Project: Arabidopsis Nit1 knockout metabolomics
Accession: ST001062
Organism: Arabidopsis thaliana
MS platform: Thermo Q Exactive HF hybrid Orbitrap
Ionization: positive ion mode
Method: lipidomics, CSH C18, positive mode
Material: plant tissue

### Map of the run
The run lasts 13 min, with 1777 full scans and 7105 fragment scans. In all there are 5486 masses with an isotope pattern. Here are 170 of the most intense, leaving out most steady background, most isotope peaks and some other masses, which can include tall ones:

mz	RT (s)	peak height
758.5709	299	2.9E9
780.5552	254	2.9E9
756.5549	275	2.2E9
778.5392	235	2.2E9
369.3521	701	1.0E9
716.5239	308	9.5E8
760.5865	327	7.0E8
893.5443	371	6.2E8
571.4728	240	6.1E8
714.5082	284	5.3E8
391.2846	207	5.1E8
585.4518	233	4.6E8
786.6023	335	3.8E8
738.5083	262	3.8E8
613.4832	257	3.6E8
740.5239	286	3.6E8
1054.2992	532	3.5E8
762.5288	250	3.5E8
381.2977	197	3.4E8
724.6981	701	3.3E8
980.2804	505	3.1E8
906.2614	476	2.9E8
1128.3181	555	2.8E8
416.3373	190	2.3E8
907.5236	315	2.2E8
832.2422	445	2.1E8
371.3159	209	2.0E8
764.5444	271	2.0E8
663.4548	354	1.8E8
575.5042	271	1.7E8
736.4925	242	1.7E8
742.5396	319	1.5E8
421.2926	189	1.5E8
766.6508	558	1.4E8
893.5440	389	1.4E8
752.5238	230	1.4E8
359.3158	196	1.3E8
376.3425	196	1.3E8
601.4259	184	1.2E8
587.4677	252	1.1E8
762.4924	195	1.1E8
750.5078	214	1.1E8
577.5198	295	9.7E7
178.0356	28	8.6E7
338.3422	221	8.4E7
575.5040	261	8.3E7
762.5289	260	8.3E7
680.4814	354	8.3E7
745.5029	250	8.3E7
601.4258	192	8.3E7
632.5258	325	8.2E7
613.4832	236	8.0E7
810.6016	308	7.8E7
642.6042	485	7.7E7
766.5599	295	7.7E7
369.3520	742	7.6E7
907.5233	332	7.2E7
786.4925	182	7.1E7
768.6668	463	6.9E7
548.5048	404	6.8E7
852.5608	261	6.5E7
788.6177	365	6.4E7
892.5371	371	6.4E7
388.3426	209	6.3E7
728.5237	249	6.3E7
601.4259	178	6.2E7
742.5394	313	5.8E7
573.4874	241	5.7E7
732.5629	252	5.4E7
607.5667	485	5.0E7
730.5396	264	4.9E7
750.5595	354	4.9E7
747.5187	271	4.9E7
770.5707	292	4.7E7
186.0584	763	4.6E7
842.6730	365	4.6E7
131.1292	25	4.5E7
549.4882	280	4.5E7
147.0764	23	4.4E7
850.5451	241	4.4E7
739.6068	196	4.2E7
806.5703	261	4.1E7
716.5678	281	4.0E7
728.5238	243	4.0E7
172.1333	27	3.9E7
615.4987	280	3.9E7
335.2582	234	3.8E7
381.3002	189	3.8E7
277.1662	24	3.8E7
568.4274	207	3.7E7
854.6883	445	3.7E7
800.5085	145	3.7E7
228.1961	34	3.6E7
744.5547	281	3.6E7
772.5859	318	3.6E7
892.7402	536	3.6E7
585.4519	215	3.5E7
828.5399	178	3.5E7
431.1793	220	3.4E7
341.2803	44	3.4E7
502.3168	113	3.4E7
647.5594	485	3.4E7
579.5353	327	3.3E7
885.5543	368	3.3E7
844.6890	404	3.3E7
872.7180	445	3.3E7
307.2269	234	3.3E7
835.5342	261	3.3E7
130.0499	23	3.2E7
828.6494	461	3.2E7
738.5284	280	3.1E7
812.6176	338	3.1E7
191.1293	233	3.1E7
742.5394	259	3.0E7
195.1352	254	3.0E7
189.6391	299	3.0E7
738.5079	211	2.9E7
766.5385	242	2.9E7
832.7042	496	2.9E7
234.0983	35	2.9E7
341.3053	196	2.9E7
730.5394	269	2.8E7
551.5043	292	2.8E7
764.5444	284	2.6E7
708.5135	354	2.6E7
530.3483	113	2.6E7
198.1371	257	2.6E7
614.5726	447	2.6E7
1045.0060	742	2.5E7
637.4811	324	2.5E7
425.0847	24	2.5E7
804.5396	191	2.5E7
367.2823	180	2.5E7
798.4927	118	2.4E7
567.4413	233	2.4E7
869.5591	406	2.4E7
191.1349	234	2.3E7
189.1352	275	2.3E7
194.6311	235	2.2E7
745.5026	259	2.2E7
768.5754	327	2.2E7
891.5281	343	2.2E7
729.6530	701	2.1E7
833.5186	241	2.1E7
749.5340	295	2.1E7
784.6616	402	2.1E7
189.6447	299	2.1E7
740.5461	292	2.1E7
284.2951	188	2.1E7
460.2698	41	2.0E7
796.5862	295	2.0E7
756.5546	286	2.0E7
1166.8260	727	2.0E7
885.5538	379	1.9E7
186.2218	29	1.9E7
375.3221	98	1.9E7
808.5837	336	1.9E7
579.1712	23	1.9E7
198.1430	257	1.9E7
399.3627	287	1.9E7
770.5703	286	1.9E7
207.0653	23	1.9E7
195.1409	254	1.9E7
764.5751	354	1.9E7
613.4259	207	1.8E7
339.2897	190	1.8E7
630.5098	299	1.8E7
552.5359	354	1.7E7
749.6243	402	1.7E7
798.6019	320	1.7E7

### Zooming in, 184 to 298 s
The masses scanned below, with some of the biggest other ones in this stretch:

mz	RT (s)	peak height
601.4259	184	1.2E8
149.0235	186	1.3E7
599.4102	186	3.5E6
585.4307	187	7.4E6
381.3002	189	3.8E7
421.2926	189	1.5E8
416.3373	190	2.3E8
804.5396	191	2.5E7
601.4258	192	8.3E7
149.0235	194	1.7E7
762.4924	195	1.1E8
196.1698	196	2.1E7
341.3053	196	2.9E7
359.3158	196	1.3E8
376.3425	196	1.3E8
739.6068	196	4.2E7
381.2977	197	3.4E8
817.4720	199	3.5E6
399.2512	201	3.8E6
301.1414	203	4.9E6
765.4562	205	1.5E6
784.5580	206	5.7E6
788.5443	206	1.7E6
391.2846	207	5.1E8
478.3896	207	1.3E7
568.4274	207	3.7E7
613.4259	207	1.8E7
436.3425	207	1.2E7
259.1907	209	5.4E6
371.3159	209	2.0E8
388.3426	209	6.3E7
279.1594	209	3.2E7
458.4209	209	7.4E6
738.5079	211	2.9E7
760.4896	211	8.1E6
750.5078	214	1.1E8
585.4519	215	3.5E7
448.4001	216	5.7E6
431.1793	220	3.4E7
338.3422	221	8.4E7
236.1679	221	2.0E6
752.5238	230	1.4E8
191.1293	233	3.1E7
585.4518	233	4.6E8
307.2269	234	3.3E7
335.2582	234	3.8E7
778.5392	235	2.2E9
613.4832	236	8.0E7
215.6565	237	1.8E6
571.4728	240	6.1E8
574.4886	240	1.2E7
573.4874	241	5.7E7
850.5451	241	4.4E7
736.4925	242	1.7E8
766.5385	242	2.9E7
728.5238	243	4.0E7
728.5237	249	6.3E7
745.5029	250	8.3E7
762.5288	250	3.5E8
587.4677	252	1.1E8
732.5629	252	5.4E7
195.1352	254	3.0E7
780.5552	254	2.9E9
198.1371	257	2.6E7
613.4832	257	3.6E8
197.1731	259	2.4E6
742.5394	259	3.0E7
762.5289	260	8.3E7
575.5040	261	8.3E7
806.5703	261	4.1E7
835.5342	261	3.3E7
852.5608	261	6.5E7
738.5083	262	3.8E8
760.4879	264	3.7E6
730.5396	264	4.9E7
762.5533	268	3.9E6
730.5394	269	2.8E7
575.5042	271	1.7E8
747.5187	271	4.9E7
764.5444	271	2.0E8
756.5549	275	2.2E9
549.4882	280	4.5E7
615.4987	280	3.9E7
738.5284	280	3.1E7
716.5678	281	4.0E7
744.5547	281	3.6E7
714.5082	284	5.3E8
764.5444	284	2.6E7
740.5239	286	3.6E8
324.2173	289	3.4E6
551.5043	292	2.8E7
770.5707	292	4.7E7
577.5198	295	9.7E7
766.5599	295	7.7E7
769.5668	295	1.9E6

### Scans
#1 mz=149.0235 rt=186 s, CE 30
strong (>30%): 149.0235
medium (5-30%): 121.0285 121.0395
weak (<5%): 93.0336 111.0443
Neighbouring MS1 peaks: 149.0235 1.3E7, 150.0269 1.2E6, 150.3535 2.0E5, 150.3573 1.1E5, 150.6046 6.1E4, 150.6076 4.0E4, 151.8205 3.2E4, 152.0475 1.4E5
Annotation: Composition C8H5O3+; not identified further. Estimated probability 1.00.
Assigned peaks:
93.0336 C6H5O+ (C2O2 lost)
121.0285 C7H5O2+ (CO lost)
149.0235 C8H5O3+ precursor

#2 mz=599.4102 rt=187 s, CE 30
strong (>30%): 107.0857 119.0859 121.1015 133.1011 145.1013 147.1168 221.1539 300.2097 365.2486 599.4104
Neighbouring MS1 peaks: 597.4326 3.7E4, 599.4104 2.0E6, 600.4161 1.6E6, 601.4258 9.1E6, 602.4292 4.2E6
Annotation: Composition C40H55O4+; not identified further. Estimated probability 0.95. Likely class: Prenol lipids.
Assigned peaks:
107.0857 C8H11+
119.0859 C9H11+
121.1015 C9H13+
133.1011 C10H13+
145.1013 C11H13+
147.1168 C11H15+
221.1539 C14H21O2+
300.2097 C20H28O2+•
365.2486 C25H33O2+
599.4104 C40H55O4+ precursor

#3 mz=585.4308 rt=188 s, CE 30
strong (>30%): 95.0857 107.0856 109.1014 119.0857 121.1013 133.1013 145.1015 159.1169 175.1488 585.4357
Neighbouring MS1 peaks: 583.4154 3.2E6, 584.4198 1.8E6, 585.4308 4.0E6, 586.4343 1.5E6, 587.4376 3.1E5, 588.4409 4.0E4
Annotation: [M+H]+ of C40H56O3. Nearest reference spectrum Antheraxanthin, CC(C=CC=C(C)C=CC1=C(C)CC(O)CC1(C)C)=CC=CC=C(C)C=CC=C(C)C=CC12OC1(C)CC(O)CC2(C)C; the fit is partial, so an isomer is as likely.
Assigned peaks:
95.0857 C7H11+
107.0856 C8H11+
109.1014 C8H13+
119.0857 C9H11+
121.1013 C9H13+
133.1013 C10H13+
145.1015 C11H13+
159.1169 C12H15+
175.1488 C13H19+
585.4357 C40H57O3+ precursor

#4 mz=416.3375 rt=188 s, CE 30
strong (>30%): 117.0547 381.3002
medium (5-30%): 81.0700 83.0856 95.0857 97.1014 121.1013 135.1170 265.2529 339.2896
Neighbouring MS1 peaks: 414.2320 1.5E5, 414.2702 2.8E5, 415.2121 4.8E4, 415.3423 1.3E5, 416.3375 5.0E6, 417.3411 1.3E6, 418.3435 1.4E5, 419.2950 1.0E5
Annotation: Composition C23H46NO5+; not identified further. Estimated probability 1.00.
Assigned peaks:
81.0700 C6H9+
83.0856 C6H11+
95.0857 C7H11+
97.1014 C7H13+
117.0547 C5H9O3+
121.1013 C9H13+
135.1170 C10H15+
265.2529 C18H33O+
339.2896 C21H39O3+ (C2H7NO2 lost)
381.3002 C23H41O4+ (H2O + NH3 lost)

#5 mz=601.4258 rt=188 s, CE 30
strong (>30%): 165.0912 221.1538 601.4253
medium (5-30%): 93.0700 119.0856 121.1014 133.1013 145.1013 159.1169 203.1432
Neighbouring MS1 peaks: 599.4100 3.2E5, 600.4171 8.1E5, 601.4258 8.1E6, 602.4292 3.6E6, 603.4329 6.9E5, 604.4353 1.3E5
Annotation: Composition C40H57O4+; not identified further. Estimated probability 1.00. Likely class: Prenol lipids.
Assigned peaks:
93.0700 C7H9+
119.0856 C9H11+
121.1014 C9H13+
133.1013 C10H13+
145.1013 C11H13+
159.1169 C12H15+
165.0912 C10H13O2+
203.1432 C14H19O+
221.1538 C14H21O2+
601.4253 C40H57O4+ precursor

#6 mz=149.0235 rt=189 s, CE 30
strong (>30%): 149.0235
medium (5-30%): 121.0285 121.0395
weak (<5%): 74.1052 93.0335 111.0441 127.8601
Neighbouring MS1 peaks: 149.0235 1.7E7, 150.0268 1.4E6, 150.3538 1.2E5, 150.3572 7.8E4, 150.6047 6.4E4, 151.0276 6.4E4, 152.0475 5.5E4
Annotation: Composition C8H5O3+; not identified further. Estimated probability 1.00.
Assigned peaks:
93.0335 C6H5O+ (C2O2 lost)
121.0285 C7H5O2+ (CO lost)
149.0235 C8H5O3+ precursor

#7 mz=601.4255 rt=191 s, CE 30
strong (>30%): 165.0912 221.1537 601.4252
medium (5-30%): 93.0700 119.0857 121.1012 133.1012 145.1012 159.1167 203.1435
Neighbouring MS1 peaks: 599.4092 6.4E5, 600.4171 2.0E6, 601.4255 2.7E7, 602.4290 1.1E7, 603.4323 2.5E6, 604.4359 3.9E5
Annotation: Composition C40H57O4+; not identified further. Estimated probability 1.00.
Assigned peaks:
93.0700 C7H9+
119.0857 C9H11+
121.1012 C9H13+
133.1012 C10H13+
145.1012 C11H13+
159.1167 C12H15+
165.0912 C10H13O2+
203.1435 C14H19O+
221.1537 C14H21O2+
601.4252 C40H57O4+ precursor

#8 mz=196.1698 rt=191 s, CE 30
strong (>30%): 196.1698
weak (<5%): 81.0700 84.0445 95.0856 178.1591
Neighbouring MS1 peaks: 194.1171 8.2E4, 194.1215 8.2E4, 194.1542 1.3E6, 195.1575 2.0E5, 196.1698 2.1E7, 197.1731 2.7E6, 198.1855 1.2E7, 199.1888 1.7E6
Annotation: Composition C12H22NO+; not identified further. Estimated probability 0.99.
Assigned peaks:
81.0700 C6H9+
84.0445 C4H6NO+
95.0856 C7H11+
178.1591 C12H20N+ (H2O lost)
196.1698 C12H22NO+ precursor

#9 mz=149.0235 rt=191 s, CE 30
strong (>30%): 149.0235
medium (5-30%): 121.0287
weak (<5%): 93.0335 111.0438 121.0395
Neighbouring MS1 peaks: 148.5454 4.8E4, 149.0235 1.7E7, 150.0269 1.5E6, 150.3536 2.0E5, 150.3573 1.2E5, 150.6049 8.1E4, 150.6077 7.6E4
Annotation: Composition C8H5O3+; not identified further. Estimated probability 1.00.
Assigned peaks:
93.0335 C6H5O+ (C2O2 lost)
121.0287 C7H5O2+ (CO lost)
149.0235 C8H5O3+ precursor

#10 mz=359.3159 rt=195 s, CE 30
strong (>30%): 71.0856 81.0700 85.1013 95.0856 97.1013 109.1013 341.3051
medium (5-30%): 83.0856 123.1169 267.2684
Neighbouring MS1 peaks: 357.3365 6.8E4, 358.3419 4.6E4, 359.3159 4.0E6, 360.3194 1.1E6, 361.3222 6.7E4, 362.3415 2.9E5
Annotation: Level 3: C21H42O4 | [M+H]+ | MG 18:0 or isomer. The spectrum gives chain length, not branching or attachment site.
Assigned peaks:
71.0856 C5H11+
81.0700 C6H9+
83.0856 C6H11+
85.1013 C6H13+
95.0856 C7H11+
97.1013 C7H13+
109.1013 C8H13+
123.1169 C9H15+
267.2684 C18H35O+ (C3H8O3 lost)
341.3051 C21H41O3+ (H2O lost)

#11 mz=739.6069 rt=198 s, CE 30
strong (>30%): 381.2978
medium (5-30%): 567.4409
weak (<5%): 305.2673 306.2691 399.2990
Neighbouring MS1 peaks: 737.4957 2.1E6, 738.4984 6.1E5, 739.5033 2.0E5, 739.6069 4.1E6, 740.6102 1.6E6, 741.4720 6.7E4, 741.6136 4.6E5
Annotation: Elutes with scan 10, and the two masses fit one molecule, C21H42O4, as [M+H]+ there and [2M+Na]+ here. Tentatively the lipid MG 18:0 (C21H42O4, [2M+Na]+). This ion alone may not settle the call. Estimated probability 0.70.
Assigned peaks:
381.2978 C21H42NaO4+

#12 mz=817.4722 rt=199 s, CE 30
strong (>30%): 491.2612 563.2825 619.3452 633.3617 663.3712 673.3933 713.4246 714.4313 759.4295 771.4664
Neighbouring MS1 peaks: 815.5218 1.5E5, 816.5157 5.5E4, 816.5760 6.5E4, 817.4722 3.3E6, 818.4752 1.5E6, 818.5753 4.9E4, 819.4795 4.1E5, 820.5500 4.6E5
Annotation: Neutral losses: CH2O2 to 771.4664. No formula scored well. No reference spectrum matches.

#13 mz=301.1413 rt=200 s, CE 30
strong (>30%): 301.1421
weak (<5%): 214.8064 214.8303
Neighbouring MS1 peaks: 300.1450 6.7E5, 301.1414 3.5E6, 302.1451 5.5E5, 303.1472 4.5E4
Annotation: Composition C16H22NaO4+; not identified further. This ion alone may not settle the call.

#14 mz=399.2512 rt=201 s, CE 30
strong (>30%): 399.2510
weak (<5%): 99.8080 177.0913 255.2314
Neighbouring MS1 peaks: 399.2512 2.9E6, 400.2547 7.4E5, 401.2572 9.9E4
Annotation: Composition C23H36NaO4+; not identified further. This ion alone may not settle the call.

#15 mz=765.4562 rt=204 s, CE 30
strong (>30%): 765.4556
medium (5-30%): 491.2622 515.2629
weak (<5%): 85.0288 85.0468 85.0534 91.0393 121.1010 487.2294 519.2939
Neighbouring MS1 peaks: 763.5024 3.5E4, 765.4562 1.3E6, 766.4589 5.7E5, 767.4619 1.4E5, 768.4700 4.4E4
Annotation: Fragments with one fitting formula: 121.1010 C9H13+, 91.0393 C3H7O3+, 85.0288 C4H5O2+. No formula scored well. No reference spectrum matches.

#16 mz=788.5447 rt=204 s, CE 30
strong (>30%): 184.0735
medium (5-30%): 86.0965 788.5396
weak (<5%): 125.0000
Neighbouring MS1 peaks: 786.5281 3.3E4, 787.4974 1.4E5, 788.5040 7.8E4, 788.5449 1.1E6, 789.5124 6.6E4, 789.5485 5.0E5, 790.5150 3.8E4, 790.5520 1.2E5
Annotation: Likely the lipid PS 36:2 (C42H78NO10P, [M+H]+). Estimated probability 0.84.
Assigned peaks:
86.0965 C5H12N+
184.0735 C5H15NO4P+
788.5396 C42H79NO10P+ precursor

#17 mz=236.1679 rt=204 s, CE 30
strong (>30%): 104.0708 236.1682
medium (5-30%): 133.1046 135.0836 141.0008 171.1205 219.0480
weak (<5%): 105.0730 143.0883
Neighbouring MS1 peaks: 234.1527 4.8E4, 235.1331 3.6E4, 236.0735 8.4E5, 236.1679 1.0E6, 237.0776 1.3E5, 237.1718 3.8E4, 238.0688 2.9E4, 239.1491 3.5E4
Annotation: Candidate ion formulas, none certain: C11H26NO2S+ 0.82. If right, neutral C11H25NO2S, [M+H]+. If C11H26NO2S+: assigned product ions: 171.1205 C10H19S+, 135.0836 C6H15OS+, 133.1046 C7H17S+, 104.0708 C4H10NO2+. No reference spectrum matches.

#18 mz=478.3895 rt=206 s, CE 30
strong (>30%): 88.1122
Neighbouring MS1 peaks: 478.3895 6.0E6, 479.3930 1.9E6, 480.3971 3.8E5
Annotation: Ion formula probably C29H52NO4+. Estimated probability 0.89.
Assigned peaks:
88.1122 C5H14N+

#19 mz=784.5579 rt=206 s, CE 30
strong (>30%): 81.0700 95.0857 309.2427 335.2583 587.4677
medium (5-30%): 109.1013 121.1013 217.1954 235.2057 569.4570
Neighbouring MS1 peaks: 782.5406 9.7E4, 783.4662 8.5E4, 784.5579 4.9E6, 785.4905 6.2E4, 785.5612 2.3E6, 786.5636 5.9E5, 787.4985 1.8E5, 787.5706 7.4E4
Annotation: Fragments with one fitting formula: 121.1013 C9H13+, 109.1013 C8H13+, 95.0857 C7H11+, 81.0700 C6H9+. No formula scored well. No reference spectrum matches.

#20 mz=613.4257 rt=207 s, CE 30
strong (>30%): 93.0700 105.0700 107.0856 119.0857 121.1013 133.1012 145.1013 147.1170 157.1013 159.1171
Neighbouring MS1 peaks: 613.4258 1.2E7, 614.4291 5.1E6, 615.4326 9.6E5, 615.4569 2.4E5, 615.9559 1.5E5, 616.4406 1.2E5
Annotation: Ion formula probably C41H57O4+. Estimated probability 0.72.
Assigned peaks:
93.0700 C7H9+
105.0700 C8H9+
107.0856 C8H11+
119.0857 C9H11+
121.1013 C9H13+
133.1012 C10H13+
145.1013 C11H13+
147.1170 C11H15+
157.1013 C12H13+
159.1171 C12H15+

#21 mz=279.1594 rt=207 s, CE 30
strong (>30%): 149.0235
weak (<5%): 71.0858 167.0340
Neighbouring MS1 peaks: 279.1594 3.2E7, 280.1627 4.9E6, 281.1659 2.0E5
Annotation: Tentatively MEHP, CCCCC(CC)COC(=O)c1ccccc1C(=O)O (C16H22O4, [M+H]+). Estimated probability 0.66. Likely class: Benzene and substituted derivatives.
Assigned peaks:
149.0235 C8H5O3+
167.0340 C8H7O4+
Chance of each structure for C16H22O4 [M+H]+:
MEHP, CCCCC(CC)COC(=O)c1ccccc1C(=O)O (0.66)
Octyl hydrogen phthalate, CCCCCCCCOC(=O)c1ccccc1C(=O)O (0.04)
something else (0.30)

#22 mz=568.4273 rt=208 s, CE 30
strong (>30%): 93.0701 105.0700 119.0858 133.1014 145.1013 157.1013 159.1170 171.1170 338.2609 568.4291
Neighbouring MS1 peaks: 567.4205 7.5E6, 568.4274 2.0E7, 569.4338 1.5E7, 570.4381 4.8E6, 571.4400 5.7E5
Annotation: Fragments with one fitting formula: 171.1170 C13H15+, 159.1170 C12H15+, 157.1013 C12H13+, 145.1013 C11H13+, 133.1014 C10H13+, 119.0858 C9H11+, 105.0700 C8H9+, 93.0701 C7H9+. Candidate ion formulas, none certain: C38H54N3O+ 0.35. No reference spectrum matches.

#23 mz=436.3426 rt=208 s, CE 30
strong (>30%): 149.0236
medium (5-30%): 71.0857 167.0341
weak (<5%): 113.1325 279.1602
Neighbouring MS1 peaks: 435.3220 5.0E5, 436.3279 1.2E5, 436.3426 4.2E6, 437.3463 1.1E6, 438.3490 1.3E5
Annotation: Likely formula C26H42O4 ([M+NH4]+, ion C26H46NO4+). Estimated probability 0.93. Likely class: Benzene and substituted derivatives.
Assigned peaks:
71.0857 C5H11+
149.0236 C8H5O3+
167.0341 C8H7O4+
Chance of each structure for C26H42O4 [M+NH4]+:
Dinonyl phthalate, CCCCCCCCCOC(=O)c1ccccc1C(=O)OCCCCCCCCC (0.11)
Octyl decyl phthalate, CCCCCCCCCCOC(=O)c1ccccc1C(=O)OCCCCCCCC (0.05)
1-O-heptyl 2-O-undecyl benzene-1,2-dicarboxylate, CCCCCCCCCCCOC(=O)c1ccccc1C(=O)OCCCCCCC (0.04)
bis(2-ethylheptyl) benzene-1,2-dicarboxylate, CCCCCC(CC)COC(=O)c1ccccc1C(=O)OCC(CC)CCCCC (0.03)
something else (0.77)

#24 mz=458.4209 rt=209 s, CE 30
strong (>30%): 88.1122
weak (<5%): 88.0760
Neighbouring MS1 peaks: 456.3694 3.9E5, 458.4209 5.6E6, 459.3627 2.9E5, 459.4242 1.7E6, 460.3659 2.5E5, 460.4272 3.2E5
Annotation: Composition C27H56NO4+; not identified further. Estimated probability 0.92.
Assigned peaks:
88.1122 C5H14N+

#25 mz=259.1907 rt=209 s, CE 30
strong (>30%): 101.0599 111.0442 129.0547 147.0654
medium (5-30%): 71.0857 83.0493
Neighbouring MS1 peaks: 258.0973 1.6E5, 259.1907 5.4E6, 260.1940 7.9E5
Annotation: [M+H]+ of C14H26O4; probably Mono(2-ethylhexyl) adipate, CCCCC(CC)COC(=O)CCCCC(=O)O or a near isomer. Estimated probability 0.83. Likely class: Fatty Acyls.
Assigned peaks:
71.0857 C5H11+
83.0493 C5H7O+
101.0599 C5H9O2+
111.0442 C6H7O2+
129.0547 C6H9O3+
147.0654 C6H11O4+
Chance of each structure for C14H26O4 [M+H]+:
Mono(2-ethylhexyl) adipate, CCCCC(CC)COC(=O)CCCCC(=O)O (0.40)
Diisobutyl adipate, CC(C)COC(=O)CCCCC(=O)OCC(C)C (0.04)
something else (0.56)

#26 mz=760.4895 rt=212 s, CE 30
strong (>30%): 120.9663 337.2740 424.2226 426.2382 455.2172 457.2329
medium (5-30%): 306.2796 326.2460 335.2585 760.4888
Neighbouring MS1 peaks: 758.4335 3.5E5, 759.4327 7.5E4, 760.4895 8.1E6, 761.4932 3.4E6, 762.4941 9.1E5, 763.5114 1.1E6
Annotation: Composition C41H72NNaO8P+; not identified further. Estimated probability 0.96.
Assigned peaks:
306.2796 C20H36NO+
335.2585 C21H35O3+
337.2740 C21H37O3+
424.2226 C20H36NNaO5P+
426.2382 C20H38NNaO5P+
455.2172 C21H37NaO7P+
457.2329 C21H39NaO7P+
760.4888 C41H72NNaO8P+ precursor

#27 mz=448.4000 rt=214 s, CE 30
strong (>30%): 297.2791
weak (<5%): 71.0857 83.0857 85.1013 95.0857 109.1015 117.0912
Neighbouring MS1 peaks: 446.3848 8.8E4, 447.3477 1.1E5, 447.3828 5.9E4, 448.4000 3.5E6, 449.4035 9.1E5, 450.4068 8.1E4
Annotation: Likely formula C25H50O5 ([M+NH4]+, ion C25H54NO5+). Some main peaks are unassigned, so the spectrum may be mixed.

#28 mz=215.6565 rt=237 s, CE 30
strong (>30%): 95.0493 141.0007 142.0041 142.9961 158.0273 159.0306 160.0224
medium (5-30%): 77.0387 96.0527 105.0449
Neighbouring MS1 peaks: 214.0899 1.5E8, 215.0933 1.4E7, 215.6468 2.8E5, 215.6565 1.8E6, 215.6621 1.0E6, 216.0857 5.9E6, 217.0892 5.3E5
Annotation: No formula scored well. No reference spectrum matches. The spectrum may be mixed.

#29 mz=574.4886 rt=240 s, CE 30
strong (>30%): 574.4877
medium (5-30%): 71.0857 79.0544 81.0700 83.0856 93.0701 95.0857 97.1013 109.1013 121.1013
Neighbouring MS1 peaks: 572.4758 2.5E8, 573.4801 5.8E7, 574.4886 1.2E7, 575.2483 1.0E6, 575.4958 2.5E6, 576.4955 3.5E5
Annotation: Fragments with one fitting formula: 121.1013 C9H13+, 109.1013 C8H13+, 97.1013 C7H13+, 95.0857 C7H11+, 93.0701 C7H9+, 83.0856 C6H11+, 81.0700 C6H9+, 79.0544 C6H7+, 71.0857 C5H11+. No formula scored well. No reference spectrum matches.

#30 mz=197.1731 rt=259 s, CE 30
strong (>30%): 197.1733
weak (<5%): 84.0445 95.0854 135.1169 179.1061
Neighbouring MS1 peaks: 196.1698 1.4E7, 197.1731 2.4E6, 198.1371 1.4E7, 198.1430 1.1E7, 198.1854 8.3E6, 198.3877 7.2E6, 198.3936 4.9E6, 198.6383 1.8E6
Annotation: Composition C12H22NO+; not identified further. The selected precursor is its M+1 isotope peak. Estimated probability 0.97.

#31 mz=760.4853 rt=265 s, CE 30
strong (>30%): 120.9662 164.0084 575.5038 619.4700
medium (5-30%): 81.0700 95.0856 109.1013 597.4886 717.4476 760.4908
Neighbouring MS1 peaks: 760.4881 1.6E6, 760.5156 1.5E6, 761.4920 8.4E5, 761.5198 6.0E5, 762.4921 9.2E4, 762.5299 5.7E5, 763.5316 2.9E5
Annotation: Fragments with one fitting formula: 109.1013 C8H13+, 95.0856 C7H11+, 81.0700 C6H9+. No formula scored well. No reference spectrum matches.

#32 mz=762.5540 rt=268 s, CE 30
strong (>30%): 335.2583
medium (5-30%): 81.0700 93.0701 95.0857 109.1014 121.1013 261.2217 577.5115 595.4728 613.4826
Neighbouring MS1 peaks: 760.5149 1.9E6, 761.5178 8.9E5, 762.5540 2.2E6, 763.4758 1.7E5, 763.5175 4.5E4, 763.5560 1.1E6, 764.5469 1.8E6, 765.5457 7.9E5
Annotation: Fragments with one fitting formula: 121.1013 C9H13+, 109.1014 C8H13+, 95.0857 C7H11+, 93.0701 C7H9+, 81.0700 C6H9+. No formula scored well. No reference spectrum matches.

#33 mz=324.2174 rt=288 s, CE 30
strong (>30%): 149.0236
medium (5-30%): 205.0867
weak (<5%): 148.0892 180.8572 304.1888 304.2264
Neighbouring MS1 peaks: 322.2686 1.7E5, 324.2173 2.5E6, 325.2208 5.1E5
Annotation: [M+NH4]+ of C18H26O4; probably Dipentyl phthalate, CCCCCOC(=O)c1ccccc1C(=O)OCCCCC or a near isomer. Estimated probability 0.83. Likely class: Benzene and substituted derivatives.
Assigned peaks:
149.0236 C8H5O3+

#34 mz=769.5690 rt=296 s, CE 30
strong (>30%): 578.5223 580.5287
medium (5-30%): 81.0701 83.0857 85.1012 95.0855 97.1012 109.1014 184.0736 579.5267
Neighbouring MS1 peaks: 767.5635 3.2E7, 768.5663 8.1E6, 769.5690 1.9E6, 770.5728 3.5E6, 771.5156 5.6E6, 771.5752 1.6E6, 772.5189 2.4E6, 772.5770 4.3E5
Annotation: Fragments with one fitting formula: 109.1014 C8H13+, 97.1012 C7H13+, 95.0855 C7H11+, 85.1012 C6H13+, 83.0857 C6H11+, 81.0701 C6H9+. No formula scored well. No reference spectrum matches.

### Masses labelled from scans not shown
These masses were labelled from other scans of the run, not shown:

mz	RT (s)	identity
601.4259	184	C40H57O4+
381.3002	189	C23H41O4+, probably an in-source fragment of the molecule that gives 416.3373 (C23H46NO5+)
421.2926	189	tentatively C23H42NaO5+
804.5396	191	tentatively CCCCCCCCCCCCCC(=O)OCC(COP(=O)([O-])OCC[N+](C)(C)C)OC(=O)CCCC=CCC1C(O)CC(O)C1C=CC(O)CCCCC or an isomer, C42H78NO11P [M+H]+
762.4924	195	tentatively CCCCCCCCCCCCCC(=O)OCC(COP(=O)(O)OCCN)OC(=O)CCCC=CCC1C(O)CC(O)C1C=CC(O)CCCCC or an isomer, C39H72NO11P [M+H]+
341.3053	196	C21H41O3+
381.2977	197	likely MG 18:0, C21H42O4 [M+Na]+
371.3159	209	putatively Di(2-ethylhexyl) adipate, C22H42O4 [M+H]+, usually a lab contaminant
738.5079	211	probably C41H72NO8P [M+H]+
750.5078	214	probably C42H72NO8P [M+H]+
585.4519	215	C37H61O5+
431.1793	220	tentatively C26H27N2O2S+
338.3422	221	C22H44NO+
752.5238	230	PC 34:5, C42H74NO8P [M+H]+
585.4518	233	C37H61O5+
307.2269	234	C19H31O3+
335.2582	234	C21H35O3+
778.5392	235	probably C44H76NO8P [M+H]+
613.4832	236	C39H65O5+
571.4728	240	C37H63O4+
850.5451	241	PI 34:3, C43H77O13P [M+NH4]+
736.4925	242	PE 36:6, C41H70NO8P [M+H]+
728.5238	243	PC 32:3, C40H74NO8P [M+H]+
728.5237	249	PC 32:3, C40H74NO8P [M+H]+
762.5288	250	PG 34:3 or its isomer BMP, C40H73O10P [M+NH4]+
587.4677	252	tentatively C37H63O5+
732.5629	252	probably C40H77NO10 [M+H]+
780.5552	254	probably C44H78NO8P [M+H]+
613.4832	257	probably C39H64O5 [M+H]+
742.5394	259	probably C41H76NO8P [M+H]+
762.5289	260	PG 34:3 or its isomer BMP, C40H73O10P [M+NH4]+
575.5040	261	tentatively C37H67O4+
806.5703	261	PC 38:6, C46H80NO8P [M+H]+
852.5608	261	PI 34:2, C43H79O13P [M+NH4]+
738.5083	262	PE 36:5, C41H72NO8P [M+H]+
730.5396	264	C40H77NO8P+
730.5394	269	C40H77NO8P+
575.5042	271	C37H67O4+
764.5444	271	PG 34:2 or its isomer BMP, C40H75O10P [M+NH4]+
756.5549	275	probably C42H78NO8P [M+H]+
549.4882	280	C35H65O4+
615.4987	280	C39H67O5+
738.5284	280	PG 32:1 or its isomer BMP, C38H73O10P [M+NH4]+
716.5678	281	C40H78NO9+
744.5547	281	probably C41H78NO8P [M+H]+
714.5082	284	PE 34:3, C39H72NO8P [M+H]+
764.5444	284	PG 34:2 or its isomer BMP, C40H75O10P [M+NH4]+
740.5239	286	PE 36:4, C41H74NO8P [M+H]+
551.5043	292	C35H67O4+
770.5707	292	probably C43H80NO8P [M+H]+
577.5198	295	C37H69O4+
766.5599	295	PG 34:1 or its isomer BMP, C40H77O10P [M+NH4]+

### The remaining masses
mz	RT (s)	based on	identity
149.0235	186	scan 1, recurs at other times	C8H5O3+ (perhaps background, or a peak's tail)
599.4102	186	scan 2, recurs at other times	C40H55O4+ (perhaps background, or a peak's tail)
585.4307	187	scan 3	tentatively Antheraxanthin or an isomer, C40H56O3 [M+H]+
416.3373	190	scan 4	C23H46NO5+
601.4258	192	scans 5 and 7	C40H57O4+
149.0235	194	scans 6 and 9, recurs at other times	C8H5O3+ (perhaps background, or a peak's tail)
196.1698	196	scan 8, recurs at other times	C12H22NO+ (perhaps background, or a peak's tail)
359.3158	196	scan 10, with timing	probably [M+H]+ of the molecule that gives 381.2977 (likely MG 18:0)
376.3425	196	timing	probably [M+NH4]+ of the molecule that gives 381.2977 (likely MG 18:0)
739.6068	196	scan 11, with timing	probably [2M+Na]+ of the molecule that gives 381.2977 (likely MG 18:0)
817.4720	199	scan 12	unassigned
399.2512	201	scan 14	probably C23H36NaO4+
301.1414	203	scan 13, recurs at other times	probably C16H22NaO4+ (perhaps background, or a peak's tail)
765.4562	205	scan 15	unassigned
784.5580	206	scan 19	unassigned
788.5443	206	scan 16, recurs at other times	likely PS 36:2, C42H78NO10P [M+H]+ (perhaps background, or a peak's tail)
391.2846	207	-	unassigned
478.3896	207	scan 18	tentatively C29H52NO4+
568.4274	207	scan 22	unassigned
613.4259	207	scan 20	tentatively C41H57O4+
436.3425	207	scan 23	probably C26H42O4 [M+NH4]+
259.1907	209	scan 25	likely Mono(2-ethylhexyl) adipate or an isomer, C14H26O4 [M+H]+, usually a lab contaminant
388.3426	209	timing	probably [M+NH4]+ of the molecule that gives 371.3159 (putatively Di(2-ethylhexyl) adipate), usually a lab contaminant
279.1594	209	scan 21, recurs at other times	tentatively MEHP, C16H22O4 [M+H]+, usually a lab contaminant (perhaps background, or a peak's tail)
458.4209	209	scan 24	C27H56NO4+
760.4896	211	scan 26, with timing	probably [M+Na]+ of the molecule that gives 738.5079 (C41H72NO8P)
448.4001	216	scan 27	probably C25H50O5 [M+NH4]+ (the spectrum may be mixed)
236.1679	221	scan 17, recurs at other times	unassigned (perhaps background, or a peak's tail)
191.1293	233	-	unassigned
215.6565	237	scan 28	unassigned
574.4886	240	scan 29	unassigned
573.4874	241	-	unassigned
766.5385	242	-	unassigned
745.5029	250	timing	probably [M+H]+ of the molecule that gives 762.5288 (PG 34:3 or its isomer BMP)
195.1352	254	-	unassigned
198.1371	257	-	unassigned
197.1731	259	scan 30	perhaps an isotope peak of C12H22NO+
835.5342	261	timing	probably [M+H]+ of the molecule that gives 852.5608 (PI 34:2)
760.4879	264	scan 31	unassigned
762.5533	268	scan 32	unassigned
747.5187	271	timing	probably [M+H]+ of the molecule that gives 764.5444 (PG 34:2 or its isomer BMP)
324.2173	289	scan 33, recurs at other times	likely Dipentyl phthalate or an isomer, C18H26O4 [M+NH4]+, usually a lab contaminant (perhaps background, or a peak's tail)
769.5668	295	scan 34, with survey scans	probably an isotope peak of 766.5599

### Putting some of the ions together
- At 197 s, 4 masses probably come from one molecule, likely MG 18:0 (C21H42O4): 381.2977 [M+Na]+, 359.3158 [M+H]+, 376.3425 [M+NH4]+ and 739.6068 [2M+Na]+.
- At 209 s, 2 masses probably come from one molecule, putatively Di(2-ethylhexyl) adipate (C22H42O4), usually a lab contaminant: 371.3159 [M+H]+ and 388.3426 [M+NH4]+.
- At 211 s, 2 masses probably come from one molecule, C41H72NO8P: 738.5079 [M+H]+ and 760.4896 [M+Na]+.
- At 250 s, 2 masses probably come from one molecule, PG 34:3 or its isomer BMP (C40H73O10P): 762.5288 [M+NH4]+ and 745.5029 [M+H]+.
- At 261 s, 2 masses probably come from one molecule, PI 34:2 (C43H79O13P): 852.5608 [M+NH4]+ and 835.5342 [M+H]+.
- At 271 s, 2 masses probably come from one molecule, PG 34:2 or its isomer BMP (C40H75O10P): 764.5444 [M+NH4]+ and 747.5187 [M+H]+.